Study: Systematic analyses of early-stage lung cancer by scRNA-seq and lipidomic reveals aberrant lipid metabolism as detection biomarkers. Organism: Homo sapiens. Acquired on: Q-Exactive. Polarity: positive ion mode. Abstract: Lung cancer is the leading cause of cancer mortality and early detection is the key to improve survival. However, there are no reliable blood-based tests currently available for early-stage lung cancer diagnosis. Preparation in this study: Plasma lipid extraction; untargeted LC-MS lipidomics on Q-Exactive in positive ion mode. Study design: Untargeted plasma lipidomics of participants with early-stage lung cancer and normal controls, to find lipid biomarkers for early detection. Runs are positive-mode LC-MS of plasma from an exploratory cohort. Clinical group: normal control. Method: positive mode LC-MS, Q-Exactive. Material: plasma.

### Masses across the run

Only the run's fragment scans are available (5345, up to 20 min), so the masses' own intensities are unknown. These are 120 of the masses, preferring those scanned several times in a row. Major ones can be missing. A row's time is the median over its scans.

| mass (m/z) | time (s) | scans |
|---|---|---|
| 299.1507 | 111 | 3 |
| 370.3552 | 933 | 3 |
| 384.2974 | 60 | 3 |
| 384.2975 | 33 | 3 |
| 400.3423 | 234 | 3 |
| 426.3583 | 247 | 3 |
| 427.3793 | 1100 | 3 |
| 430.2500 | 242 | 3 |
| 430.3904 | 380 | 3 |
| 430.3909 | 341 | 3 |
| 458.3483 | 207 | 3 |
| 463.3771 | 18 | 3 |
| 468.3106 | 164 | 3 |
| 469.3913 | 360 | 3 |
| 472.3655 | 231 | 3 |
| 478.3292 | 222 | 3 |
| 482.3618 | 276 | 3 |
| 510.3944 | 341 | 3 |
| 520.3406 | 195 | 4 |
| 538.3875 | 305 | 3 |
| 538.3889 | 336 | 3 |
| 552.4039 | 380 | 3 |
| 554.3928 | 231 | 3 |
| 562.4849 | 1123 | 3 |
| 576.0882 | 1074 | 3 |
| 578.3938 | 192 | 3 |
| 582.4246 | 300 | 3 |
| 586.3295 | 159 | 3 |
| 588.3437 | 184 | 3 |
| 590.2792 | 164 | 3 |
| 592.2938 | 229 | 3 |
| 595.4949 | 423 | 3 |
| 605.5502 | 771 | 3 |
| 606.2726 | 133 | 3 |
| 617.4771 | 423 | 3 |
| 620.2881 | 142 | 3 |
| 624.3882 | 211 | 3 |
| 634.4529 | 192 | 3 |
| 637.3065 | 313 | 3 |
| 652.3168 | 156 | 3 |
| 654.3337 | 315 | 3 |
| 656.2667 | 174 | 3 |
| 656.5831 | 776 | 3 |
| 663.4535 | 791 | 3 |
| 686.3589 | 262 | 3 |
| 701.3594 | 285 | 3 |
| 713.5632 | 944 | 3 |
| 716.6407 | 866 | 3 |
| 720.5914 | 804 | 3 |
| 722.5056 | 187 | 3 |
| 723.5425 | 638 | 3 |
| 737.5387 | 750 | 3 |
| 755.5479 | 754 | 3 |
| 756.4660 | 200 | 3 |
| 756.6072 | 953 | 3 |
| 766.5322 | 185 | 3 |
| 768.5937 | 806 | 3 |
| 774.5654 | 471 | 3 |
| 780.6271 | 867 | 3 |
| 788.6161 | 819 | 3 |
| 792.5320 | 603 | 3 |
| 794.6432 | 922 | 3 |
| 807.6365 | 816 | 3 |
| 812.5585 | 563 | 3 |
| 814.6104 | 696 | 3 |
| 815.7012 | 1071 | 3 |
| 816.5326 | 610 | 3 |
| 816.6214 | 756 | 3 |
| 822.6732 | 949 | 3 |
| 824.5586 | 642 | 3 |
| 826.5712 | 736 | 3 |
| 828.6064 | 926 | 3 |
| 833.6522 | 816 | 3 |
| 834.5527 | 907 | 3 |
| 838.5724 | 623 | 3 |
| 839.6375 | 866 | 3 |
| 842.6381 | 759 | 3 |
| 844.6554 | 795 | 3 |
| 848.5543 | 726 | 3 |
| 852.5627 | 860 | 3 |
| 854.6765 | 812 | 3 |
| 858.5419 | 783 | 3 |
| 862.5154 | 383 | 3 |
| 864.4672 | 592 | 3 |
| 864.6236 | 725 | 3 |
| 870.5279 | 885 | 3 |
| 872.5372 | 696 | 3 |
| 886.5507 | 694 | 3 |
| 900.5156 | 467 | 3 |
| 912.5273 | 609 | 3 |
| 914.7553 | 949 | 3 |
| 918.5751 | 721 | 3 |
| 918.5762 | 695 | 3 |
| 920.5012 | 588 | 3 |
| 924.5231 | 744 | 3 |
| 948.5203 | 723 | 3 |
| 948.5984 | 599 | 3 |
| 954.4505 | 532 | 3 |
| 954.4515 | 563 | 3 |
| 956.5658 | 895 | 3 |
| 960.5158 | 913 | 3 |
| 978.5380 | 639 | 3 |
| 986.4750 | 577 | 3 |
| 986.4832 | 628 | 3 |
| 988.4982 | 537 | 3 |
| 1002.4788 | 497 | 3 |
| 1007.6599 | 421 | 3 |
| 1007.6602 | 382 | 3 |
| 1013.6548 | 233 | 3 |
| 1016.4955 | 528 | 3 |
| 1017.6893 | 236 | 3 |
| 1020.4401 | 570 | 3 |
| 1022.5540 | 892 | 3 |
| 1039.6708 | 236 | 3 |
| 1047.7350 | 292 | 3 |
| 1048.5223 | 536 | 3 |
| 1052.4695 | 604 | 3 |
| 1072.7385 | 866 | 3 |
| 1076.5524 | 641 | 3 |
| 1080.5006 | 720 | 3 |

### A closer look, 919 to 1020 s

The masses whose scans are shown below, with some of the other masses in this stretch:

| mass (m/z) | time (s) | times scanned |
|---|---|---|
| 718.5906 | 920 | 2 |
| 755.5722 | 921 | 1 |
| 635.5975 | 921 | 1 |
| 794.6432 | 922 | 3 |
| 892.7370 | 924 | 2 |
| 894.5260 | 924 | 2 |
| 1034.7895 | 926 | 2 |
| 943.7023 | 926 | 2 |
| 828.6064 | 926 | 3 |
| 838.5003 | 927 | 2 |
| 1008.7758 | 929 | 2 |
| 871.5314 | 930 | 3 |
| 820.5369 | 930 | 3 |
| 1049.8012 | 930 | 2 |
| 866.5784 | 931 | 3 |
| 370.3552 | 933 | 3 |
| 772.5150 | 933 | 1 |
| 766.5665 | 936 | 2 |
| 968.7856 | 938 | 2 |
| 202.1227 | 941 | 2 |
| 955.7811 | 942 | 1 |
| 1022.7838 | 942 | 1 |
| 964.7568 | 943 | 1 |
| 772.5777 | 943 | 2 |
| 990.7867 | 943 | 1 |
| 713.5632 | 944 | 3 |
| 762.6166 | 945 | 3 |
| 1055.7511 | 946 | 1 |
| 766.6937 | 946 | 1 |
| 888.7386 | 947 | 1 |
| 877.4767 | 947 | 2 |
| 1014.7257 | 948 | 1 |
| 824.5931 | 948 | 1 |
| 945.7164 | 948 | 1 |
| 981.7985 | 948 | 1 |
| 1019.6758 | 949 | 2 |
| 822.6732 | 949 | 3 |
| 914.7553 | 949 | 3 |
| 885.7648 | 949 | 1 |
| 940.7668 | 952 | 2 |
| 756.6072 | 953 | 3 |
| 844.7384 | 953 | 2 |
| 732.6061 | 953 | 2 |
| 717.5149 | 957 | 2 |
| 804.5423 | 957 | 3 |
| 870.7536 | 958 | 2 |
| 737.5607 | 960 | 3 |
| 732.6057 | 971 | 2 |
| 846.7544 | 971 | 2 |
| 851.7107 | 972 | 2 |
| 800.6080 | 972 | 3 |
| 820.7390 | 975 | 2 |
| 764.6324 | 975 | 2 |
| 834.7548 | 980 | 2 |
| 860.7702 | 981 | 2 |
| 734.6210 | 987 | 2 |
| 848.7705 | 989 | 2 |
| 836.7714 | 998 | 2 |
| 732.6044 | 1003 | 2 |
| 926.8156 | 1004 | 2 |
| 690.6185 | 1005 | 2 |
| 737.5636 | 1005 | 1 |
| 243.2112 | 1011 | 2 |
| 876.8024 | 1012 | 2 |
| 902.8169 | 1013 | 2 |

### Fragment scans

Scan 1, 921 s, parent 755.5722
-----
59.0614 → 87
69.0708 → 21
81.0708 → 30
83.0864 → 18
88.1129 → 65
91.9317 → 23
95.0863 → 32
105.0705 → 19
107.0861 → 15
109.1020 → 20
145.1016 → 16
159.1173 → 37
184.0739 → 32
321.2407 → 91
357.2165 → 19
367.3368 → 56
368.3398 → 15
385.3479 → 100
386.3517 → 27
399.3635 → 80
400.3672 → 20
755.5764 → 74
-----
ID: Low-mass fragments fit 145.1016 C11H13+, 109.1020 C8H13+, 107.0861 C8H11+, 105.0705 C8H9+, 95.0863 C7H11+, 88.1129 C5H14N+, 83.0864 C6H11+, 81.0708 C6H9+, 69.0708 C5H9+, 59.0614 C2H7N2+. Ranked ion formulas (unconfirmed): C42H80N2O7P+ 0.12. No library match.

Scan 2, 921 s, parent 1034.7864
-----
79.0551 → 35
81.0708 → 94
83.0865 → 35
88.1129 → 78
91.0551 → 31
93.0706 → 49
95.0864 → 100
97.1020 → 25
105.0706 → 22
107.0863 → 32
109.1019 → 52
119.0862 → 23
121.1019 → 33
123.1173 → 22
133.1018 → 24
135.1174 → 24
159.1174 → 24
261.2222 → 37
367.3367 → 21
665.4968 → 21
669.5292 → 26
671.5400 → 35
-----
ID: Ion formula probably C67H104NO7+. Another ion of the same compound would help confirm this.
Assigned peaks:
  79.0551 C6H7+
  81.0708 C6H9+
  83.0865 C6H11+
  88.1129 C5H14N+
  91.0551 C7H7+
  93.0706 C7H9+
  95.0864 C7H11+
  97.1020 C7H13+
  105.0706 C8H9+
  107.0863 C8H11+
  109.1019 C8H13+
  119.0862 C9H11+
  121.1019 C9H13+
  123.1173 C9H15+
  133.1018 C10H13+
  135.1174 C10H15+
  159.1174 C12H15+
  261.2222 C18H29O+
  367.3367 C27H43+
  665.4968 C46H65O3+
  669.5292 C46H69O3+
  671.5400 C46H71O3+

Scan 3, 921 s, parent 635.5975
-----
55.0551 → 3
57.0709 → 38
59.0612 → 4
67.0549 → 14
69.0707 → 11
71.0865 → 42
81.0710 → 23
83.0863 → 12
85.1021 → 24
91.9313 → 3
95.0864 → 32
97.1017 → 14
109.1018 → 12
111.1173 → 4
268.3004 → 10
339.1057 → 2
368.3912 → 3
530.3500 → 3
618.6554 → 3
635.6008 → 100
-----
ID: Ion formula probably C41H79O4+.
Assigned peaks:
  55.0551 C4H7+
  57.0709 C4H9+
  67.0549 C5H7+
  69.0707 C5H9+
  71.0865 C5H11+
  81.0710 C6H9+
  83.0863 C6H11+
  85.1021 C6H13+
  95.0864 C7H11+
  97.1017 C7H13+
  109.1018 C8H13+
  111.1173 C8H15+
  635.6008 C41H79O4+ (precursor)

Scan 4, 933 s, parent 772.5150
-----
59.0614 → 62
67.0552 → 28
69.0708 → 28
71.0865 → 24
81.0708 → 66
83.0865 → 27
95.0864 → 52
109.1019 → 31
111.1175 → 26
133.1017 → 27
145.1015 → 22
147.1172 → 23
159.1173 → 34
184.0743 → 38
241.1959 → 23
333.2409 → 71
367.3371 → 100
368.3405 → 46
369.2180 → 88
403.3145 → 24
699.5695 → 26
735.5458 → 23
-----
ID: Low-mass fragments fit 159.1173 C12H15+, 147.1172 C11H15+, 133.1017 C10H13+, 111.1175 C8H15+, 109.1019 C8H13+, 95.0864 C7H11+, 83.0865 C6H11+, 81.0708 C6H9+, 71.0865 C5H11+, 69.0708 C5H9+, 67.0552 C5H7+, 59.0614 C2H7N2+. Formula: undetermined. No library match.

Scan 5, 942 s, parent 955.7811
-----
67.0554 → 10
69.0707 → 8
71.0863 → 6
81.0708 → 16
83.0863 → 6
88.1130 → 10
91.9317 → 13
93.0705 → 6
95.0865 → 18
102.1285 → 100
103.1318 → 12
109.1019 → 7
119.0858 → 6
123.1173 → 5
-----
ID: Ion formula probably C61H104NaO6+. Another ion of the same compound would help confirm this. Much of the strong signal is not assigned to this ion.

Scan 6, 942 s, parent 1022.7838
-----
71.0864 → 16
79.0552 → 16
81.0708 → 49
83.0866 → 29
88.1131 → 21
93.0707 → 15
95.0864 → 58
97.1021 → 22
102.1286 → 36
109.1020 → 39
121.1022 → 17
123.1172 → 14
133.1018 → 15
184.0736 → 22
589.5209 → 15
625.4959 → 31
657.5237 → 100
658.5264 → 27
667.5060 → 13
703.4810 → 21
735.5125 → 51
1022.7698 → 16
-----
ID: Low-mass fragments fit 133.1018 C10H13+, 123.1172 C9H15+, 121.1022 C9H13+, 109.1020 C8H13+, 102.1286 C6H16N+, 97.1021 C7H13+, 95.0864 C7H11+, 93.0707 C7H9+, 88.1131 C5H14N+, 83.0866 C6H11+, 81.0708 C6H9+, 79.0552 C6H7+, 71.0864 C5H11+. Formula: undetermined. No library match.

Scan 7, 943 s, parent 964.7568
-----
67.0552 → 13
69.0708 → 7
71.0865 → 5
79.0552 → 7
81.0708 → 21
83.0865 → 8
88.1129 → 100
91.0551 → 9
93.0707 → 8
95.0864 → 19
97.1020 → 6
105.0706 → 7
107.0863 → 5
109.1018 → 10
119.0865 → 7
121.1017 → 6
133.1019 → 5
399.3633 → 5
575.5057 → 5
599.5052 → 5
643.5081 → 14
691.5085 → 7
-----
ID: Ion formula probably C58H103NNaO8+. Another ion of the same compound would help confirm this.
Assigned peaks:
  67.0552 C5H7+
  69.0708 C5H9+
  71.0865 C5H11+
  79.0552 C6H7+
  81.0708 C6H9+
  83.0865 C6H11+
  88.1129 C5H14N+
  91.0551 C7H7+
  93.0707 C7H9+
  95.0864 C7H11+
  97.1020 C7H13+
  105.0706 C8H9+
  107.0863 C8H11+
  109.1018 C8H13+
  119.0865 C9H11+
  121.1017 C9H13+
  133.1019 C10H13+
  643.5081 C42H68NaO3+

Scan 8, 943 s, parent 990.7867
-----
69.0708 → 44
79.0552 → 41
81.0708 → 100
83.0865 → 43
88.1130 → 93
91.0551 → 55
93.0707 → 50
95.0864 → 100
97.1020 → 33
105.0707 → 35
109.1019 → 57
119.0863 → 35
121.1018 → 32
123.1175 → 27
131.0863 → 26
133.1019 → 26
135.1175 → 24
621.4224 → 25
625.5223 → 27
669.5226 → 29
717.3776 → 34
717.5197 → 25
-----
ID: Low-mass fragments fit 135.1175 C10H15+, 133.1019 C10H13+, 131.0863 C10H11+, 123.1175 C9H15+, 121.1018 C9H13+, 119.0863 C9H11+, 109.1019 C8H13+, 105.0707 C8H9+, 97.1020 C7H13+, 95.0864 C7H11+, 93.0707 C7H9+, 91.0551 C7H7+, 88.1130 C5H14N+, 83.0865 C6H11+, 81.0708 C6H9+, 79.0552 C6H7+, 69.0708 C5H9+. Often a marker: 91.0551 (benzyl or tropylium); isomers are possible. Formula: undetermined. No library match.

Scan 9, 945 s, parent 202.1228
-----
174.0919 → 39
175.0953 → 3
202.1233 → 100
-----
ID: Tentatively 6-ethoxy-2,4-dimethylquinoline, CCOc1ccc2nc(C)cc(C)c2c1 (C13H15NO, [M+H]+).
Ranked candidates for C13H15NO [M+H]+:
  6-ethoxy-2,4-dimethylquinoline, CCOc1ccc2nc(C)cc(C)c2c1 (66%)
  not listed (34%)
Assigned peaks:
  174.0919 C11H12NO+ (loss of C2H4)
  202.1233 C13H16NO+ (precursor)

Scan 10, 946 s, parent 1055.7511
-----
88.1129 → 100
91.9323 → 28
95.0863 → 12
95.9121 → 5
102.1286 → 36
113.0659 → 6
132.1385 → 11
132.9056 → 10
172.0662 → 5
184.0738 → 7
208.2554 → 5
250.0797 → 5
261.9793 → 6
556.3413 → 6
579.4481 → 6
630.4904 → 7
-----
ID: Low-mass fragments fit 132.1385 C7H18NO+, 102.1286 C6H16N+, 95.0863 C7H11+, 88.1129 C5H14N+. Formula: undetermined. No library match.

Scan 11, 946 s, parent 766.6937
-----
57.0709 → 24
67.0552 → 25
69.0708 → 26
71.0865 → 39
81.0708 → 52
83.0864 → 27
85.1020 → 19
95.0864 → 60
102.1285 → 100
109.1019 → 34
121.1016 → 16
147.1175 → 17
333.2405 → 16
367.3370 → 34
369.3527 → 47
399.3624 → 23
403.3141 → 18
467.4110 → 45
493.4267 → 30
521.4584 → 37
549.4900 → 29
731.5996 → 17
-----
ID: Ion formula probably C47H92NO6+.
Assigned peaks:
  57.0709 C4H9+
  67.0552 C5H7+
  69.0708 C5H9+
  71.0865 C5H11+
  81.0708 C6H9+
  83.0864 C6H11+
  85.1020 C6H13+
  95.0864 C7H11+
  109.1019 C8H13+
  121.1016 C9H13+
  147.1175 C11H15+
  367.3370 C27H43+
  369.3527 C27H45+
  399.3624 C28H47O+
  467.4110 C29H55O4+
  493.4267 C31H57O4+
  521.4584 C33H61O4+
  549.4900 C35H65O4+

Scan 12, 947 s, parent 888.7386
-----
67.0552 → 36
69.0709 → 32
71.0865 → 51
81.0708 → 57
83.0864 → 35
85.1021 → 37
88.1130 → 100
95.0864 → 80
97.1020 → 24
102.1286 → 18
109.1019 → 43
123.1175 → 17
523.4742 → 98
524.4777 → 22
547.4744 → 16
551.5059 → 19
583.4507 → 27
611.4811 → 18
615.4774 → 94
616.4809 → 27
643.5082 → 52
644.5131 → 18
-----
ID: Low-mass fragments fit 123.1175 C9H15+, 109.1019 C8H13+, 102.1286 C6H16N+, 97.1020 C7H13+, 95.0864 C7H11+, 88.1130 C5H14N+, 85.1021 C6H13+, 83.0864 C6H11+, 81.0708 C6H9+, 71.0865 C5H11+, 69.0709 C5H9+, 67.0552 C5H7+. Formula: undetermined. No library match.

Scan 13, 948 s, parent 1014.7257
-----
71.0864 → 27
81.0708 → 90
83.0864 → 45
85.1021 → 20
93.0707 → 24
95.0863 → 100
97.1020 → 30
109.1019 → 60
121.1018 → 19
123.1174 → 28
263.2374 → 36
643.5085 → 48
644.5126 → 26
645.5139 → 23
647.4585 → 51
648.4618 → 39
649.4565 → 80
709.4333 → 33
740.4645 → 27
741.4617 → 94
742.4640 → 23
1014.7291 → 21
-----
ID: Low-mass fragments fit 123.1174 C9H15+, 121.1018 C9H13+, 109.1019 C8H13+, 97.1020 C7H13+, 95.0863 C7H11+, 93.0707 C7H9+, 85.1021 C6H13+, 83.0864 C6H11+, 81.0708 C6H9+, 71.0864 C5H11+. Formula: undetermined. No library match.

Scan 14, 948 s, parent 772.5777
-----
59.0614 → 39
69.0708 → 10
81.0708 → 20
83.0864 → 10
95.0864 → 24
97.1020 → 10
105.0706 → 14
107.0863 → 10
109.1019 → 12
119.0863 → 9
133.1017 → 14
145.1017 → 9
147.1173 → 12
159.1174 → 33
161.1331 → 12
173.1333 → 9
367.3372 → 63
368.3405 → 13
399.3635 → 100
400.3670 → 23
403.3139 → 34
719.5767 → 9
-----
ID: Low-mass fragments fit 173.1333 C13H17+, 161.1331 C12H17+, 159.1174 C12H15+, 147.1173 C11H15+, 145.1017 C11H13+, 133.1017 C10H13+, 119.0863 C9H11+, 109.1019 C8H13+, 107.0863 C8H11+, 105.0706 C8H9+, 97.1020 C7H13+, 95.0864 C7H11+, 83.0864 C6H11+, 81.0708 C6H9+, 69.0708 C5H9+, 59.0614 C2H7N2+. Formula: undetermined. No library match.

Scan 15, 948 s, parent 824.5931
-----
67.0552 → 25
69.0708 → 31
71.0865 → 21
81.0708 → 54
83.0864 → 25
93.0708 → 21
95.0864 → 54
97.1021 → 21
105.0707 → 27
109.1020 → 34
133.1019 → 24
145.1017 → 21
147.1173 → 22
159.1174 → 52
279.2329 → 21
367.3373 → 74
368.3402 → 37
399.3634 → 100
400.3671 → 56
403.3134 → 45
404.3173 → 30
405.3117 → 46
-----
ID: Low-mass fragments fit 159.1174 C12H15+, 147.1173 C11H15+, 145.1017 C11H13+, 133.1019 C10H13+, 109.1020 C8H13+, 105.0707 C8H9+, 97.1021 C7H13+, 95.0864 C7H11+, 93.0708 C7H9+, 83.0864 C6H11+, 81.0708 C6H9+, 71.0865 C5H11+, 69.0708 C5H9+, 67.0552 C5H7+. Formula: undetermined. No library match.

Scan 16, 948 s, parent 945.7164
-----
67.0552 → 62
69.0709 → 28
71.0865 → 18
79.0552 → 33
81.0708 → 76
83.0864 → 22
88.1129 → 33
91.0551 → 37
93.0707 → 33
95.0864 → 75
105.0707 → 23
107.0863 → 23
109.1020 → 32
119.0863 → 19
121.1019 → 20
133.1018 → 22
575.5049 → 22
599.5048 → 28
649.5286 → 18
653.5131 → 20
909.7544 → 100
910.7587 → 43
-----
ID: Low-mass fragments fit 133.1018 C10H13+, 121.1019 C9H13+, 119.0863 C9H11+, 109.1020 C8H13+, 107.0863 C8H11+, 105.0707 C8H9+, 95.0864 C7H11+, 93.0707 C7H9+, 91.0551 C7H7+, 88.1129 C5H14N+, 83.0864 C6H11+, 81.0708 C6H9+, 79.0552 C6H7+, 71.0865 C5H11+, 69.0709 C5H9+, 67.0552 C5H7+. Often a marker: 91.0551 (benzyl or tropylium); isomers are possible. Formula: undetermined. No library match.

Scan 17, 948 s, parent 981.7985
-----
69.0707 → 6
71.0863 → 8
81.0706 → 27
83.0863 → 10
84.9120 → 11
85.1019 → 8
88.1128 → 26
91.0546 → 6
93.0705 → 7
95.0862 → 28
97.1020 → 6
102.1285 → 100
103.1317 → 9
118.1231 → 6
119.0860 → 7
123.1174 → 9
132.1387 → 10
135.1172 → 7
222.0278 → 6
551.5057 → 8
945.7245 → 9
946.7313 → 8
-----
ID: Low-mass fragments fit 135.1172 C10H15+, 132.1387 C7H18NO+, 123.1174 C9H15+, 119.0860 C9H11+, 118.1231 C6H16NO+, 102.1285 C6H16N+, 97.1020 C7H13+, 95.0862 C7H11+, 93.0705 C7H9+, 91.0546 C7H7+, 88.1128 C5H14N+, 85.1019 C6H13+, 83.0863 C6H11+, 81.0706 C6H9+, 71.0863 C5H11+, 69.0707 C5H9+. Formula: undetermined. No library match.

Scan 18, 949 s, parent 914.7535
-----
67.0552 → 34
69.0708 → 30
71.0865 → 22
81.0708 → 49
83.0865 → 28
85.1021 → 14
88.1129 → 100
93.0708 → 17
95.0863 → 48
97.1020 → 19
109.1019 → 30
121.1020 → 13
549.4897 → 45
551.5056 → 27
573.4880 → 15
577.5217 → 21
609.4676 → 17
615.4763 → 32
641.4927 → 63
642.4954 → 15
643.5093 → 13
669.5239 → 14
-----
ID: Low-mass fragments fit 121.1020 C9H13+, 109.1019 C8H13+, 97.1020 C7H13+, 95.0863 C7H11+, 93.0708 C7H9+, 88.1129 C5H14N+, 85.1021 C6H13+, 83.0865 C6H11+, 81.0708 C6H9+, 71.0865 C5H11+, 69.0708 C5H9+, 67.0552 C5H7+. Formula: undetermined. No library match.

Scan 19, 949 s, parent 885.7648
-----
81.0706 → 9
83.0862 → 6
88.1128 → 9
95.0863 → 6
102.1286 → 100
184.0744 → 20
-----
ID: Ion formula probably C55H101N2O6+. Another ion of the same compound would help confirm this.
Assigned peaks:
  81.0706 C6H9+
  83.0862 C6H11+
  88.1128 C5H14N+
  95.0863 C7H11+
  102.1286 C6H16N+

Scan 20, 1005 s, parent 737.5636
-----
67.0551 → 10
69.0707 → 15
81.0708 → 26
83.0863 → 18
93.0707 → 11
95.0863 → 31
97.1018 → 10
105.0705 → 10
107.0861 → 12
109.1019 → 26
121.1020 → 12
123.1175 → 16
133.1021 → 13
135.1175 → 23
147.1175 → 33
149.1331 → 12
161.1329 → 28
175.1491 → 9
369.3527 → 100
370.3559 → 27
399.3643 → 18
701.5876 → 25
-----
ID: A weak lead: CE 22:5, C49H78O2, [M+K]+. Another ion of the same compound would help confirm this.
Assigned peaks:
  67.0551 C5H7+
  69.0707 C5H9+
  81.0708 C6H9+
  83.0863 C6H11+
  93.0707 C7H9+
  95.0863 C7H11+
  97.1018 C7H13+
  105.0705 C8H9+
  107.0861 C8H11+
  109.1019 C8H13+
  121.1020 C9H13+
  123.1175 C9H15+
  133.1021 C10H13+
  135.1175 C10H15+
  147.1175 C11H15+
  149.1331 C11H17+
  161.1329 C12H17+
  175.1491 C13H19+
  369.3527 C27H45+
  399.3643 C28H47O+

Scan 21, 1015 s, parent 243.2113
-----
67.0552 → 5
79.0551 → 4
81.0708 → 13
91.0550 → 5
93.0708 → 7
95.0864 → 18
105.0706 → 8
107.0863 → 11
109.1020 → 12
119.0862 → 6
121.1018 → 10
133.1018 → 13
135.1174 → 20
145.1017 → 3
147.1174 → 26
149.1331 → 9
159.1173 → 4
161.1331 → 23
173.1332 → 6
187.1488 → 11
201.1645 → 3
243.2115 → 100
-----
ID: The ion is C18H27+.
Assigned peaks:
  67.0552 C5H7+
  79.0551 C6H7+
  81.0708 C6H9+
  91.0550 C7H7+
  93.0708 C7H9+
  95.0864 C7H11+
  105.0706 C8H9+
  107.0863 C8H11+
  109.1020 C8H13+
  119.0862 C9H11+
  121.1018 C9H13+
  133.1018 C10H13+
  135.1174 C10H15+
  145.1017 C11H13+ (loss of C7H14)
  147.1174 C11H15+ (loss of C7H12)
  149.1331 C11H17+ (loss of C7H10)
  159.1173 C12H15+ (loss of C6H12)
  161.1331 C12H17+ (loss of C6H10)
  173.1332 C13H17+ (loss of C5H10)
  187.1488 C14H19+ (loss of C4H8)
  201.1645 C15H21+ (loss of C3H6)
  243.2115 C18H27+ (precursor)

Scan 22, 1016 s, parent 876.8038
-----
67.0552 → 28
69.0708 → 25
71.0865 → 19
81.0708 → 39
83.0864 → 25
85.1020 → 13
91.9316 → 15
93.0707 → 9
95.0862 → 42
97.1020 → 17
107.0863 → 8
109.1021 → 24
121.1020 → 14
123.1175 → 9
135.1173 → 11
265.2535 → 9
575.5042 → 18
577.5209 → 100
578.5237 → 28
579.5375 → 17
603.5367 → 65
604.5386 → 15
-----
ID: Lipid: TG 52:2 (C55H102O6, [M+NH4]+).
Assigned peaks:
  67.0552 C5H7+
  69.0708 C5H9+
  71.0865 C5H11+
  81.0708 C6H9+
  83.0864 C6H11+
  85.1020 C6H13+
  93.0707 C7H9+
  95.0862 C7H11+
  97.1020 C7H13+
  107.0863 C8H11+
  109.1021 C8H13+
  121.1020 C9H13+
  123.1175 C9H15+
  135.1173 C10H15+
  265.2535 C18H33O+
  575.5042 C37H67O4+
  577.5209 C37H69O4+
  579.5375 C37H71O4+
  603.5367 C39H71O4+

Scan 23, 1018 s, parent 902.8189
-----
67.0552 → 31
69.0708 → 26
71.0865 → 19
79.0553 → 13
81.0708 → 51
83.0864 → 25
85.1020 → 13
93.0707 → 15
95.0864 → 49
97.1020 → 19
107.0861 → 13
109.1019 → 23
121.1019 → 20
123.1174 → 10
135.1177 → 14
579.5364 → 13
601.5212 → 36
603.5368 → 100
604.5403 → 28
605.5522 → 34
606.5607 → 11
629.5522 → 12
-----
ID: Lipid: TG 54:3 (C57H104O6, [M+NH4]+).
Assigned peaks:
  67.0552 C5H7+
  69.0708 C5H9+
  71.0865 C5H11+
  79.0553 C6H7+
  81.0708 C6H9+
  83.0864 C6H11+
  85.1020 C6H13+
  93.0707 C7H9+
  95.0864 C7H11+
  97.1020 C7H13+
  107.0861 C8H11+
  109.1019 C8H13+
  121.1019 C9H13+
  123.1174 C9H15+
  135.1177 C10H15+
  579.5364 C37H71O4+
  601.5212 C39H69O4+
  603.5368 C39H71O4+
  605.5522 C39H73O4+
  629.5522 C41H73O4+

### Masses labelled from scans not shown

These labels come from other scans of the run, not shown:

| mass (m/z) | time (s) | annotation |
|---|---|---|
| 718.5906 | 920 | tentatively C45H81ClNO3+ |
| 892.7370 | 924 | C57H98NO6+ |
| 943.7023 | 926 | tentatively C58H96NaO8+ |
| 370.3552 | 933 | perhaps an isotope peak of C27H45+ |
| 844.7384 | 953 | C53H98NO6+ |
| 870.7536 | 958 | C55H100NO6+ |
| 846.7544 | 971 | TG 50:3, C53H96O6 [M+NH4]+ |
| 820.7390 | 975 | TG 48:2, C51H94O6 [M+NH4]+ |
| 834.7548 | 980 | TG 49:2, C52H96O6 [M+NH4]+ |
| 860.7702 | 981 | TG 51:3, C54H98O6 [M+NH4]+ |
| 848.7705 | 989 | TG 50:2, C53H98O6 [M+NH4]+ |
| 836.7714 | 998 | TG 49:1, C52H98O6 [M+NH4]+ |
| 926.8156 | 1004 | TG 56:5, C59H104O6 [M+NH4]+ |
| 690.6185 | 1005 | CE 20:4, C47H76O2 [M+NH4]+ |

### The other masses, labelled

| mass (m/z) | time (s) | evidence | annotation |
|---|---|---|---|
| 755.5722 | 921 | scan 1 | unassigned |
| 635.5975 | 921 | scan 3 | tentatively C41H79O4+ |
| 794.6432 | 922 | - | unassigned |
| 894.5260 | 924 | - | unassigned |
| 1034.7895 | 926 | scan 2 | tentatively C67H104NO7+ |
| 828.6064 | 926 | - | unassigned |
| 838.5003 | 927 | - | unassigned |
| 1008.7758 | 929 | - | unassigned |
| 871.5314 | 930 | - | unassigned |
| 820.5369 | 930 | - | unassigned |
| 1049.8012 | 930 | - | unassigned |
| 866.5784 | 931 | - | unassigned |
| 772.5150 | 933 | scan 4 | unassigned |
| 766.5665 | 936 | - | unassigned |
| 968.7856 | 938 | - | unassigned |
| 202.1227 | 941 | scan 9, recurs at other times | tentatively 6-ethoxy-2,4-dimethylquinoline, C13H15NO [M+H]+ (perhaps background, or a peak's tail) |
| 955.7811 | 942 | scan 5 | tentatively C61H104NaO6+ (the spectrum may be mixed) |
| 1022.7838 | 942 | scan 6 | unassigned |
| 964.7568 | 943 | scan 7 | tentatively C58H103NNaO8+ |
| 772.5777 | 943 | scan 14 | unassigned |
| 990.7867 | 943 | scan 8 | unassigned |
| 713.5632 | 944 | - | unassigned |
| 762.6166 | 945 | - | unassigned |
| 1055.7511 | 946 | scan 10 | unassigned |
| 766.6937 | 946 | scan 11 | tentatively C47H92NO6+ |
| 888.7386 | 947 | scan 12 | unassigned |
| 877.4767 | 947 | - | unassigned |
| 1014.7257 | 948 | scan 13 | unassigned |
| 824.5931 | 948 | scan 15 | unassigned |
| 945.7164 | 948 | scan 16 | unassigned |
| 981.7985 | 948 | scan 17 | unassigned |
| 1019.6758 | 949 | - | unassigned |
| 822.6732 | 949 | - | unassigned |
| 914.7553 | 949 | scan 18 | unassigned |
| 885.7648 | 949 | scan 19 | tentatively C55H101N2O6+ |
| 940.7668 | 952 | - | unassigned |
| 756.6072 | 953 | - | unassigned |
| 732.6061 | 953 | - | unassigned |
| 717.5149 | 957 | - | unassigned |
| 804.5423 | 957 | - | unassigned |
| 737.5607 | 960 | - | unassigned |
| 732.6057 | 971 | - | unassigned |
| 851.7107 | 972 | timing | probably [M+Na]+ of the molecule that gives 846.7544 (TG 50:3) |
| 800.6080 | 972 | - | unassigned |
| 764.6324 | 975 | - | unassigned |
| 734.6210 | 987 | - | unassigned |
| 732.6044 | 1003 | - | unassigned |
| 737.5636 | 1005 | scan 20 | tentatively CE 22:5, C49H78O2 [M+K]+ |
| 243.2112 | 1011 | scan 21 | C18H27+ |
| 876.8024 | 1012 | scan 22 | TG 52:2, C55H102O6 [M+NH4]+ |
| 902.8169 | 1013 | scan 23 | TG 54:3, C57H104O6 [M+NH4]+ |

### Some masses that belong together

- At 971 s, 2 masses probably come from one molecule, TG 50:3 (C53H96O6): 846.7544 [M+NH4]+ and 851.7107 [M+Na]+.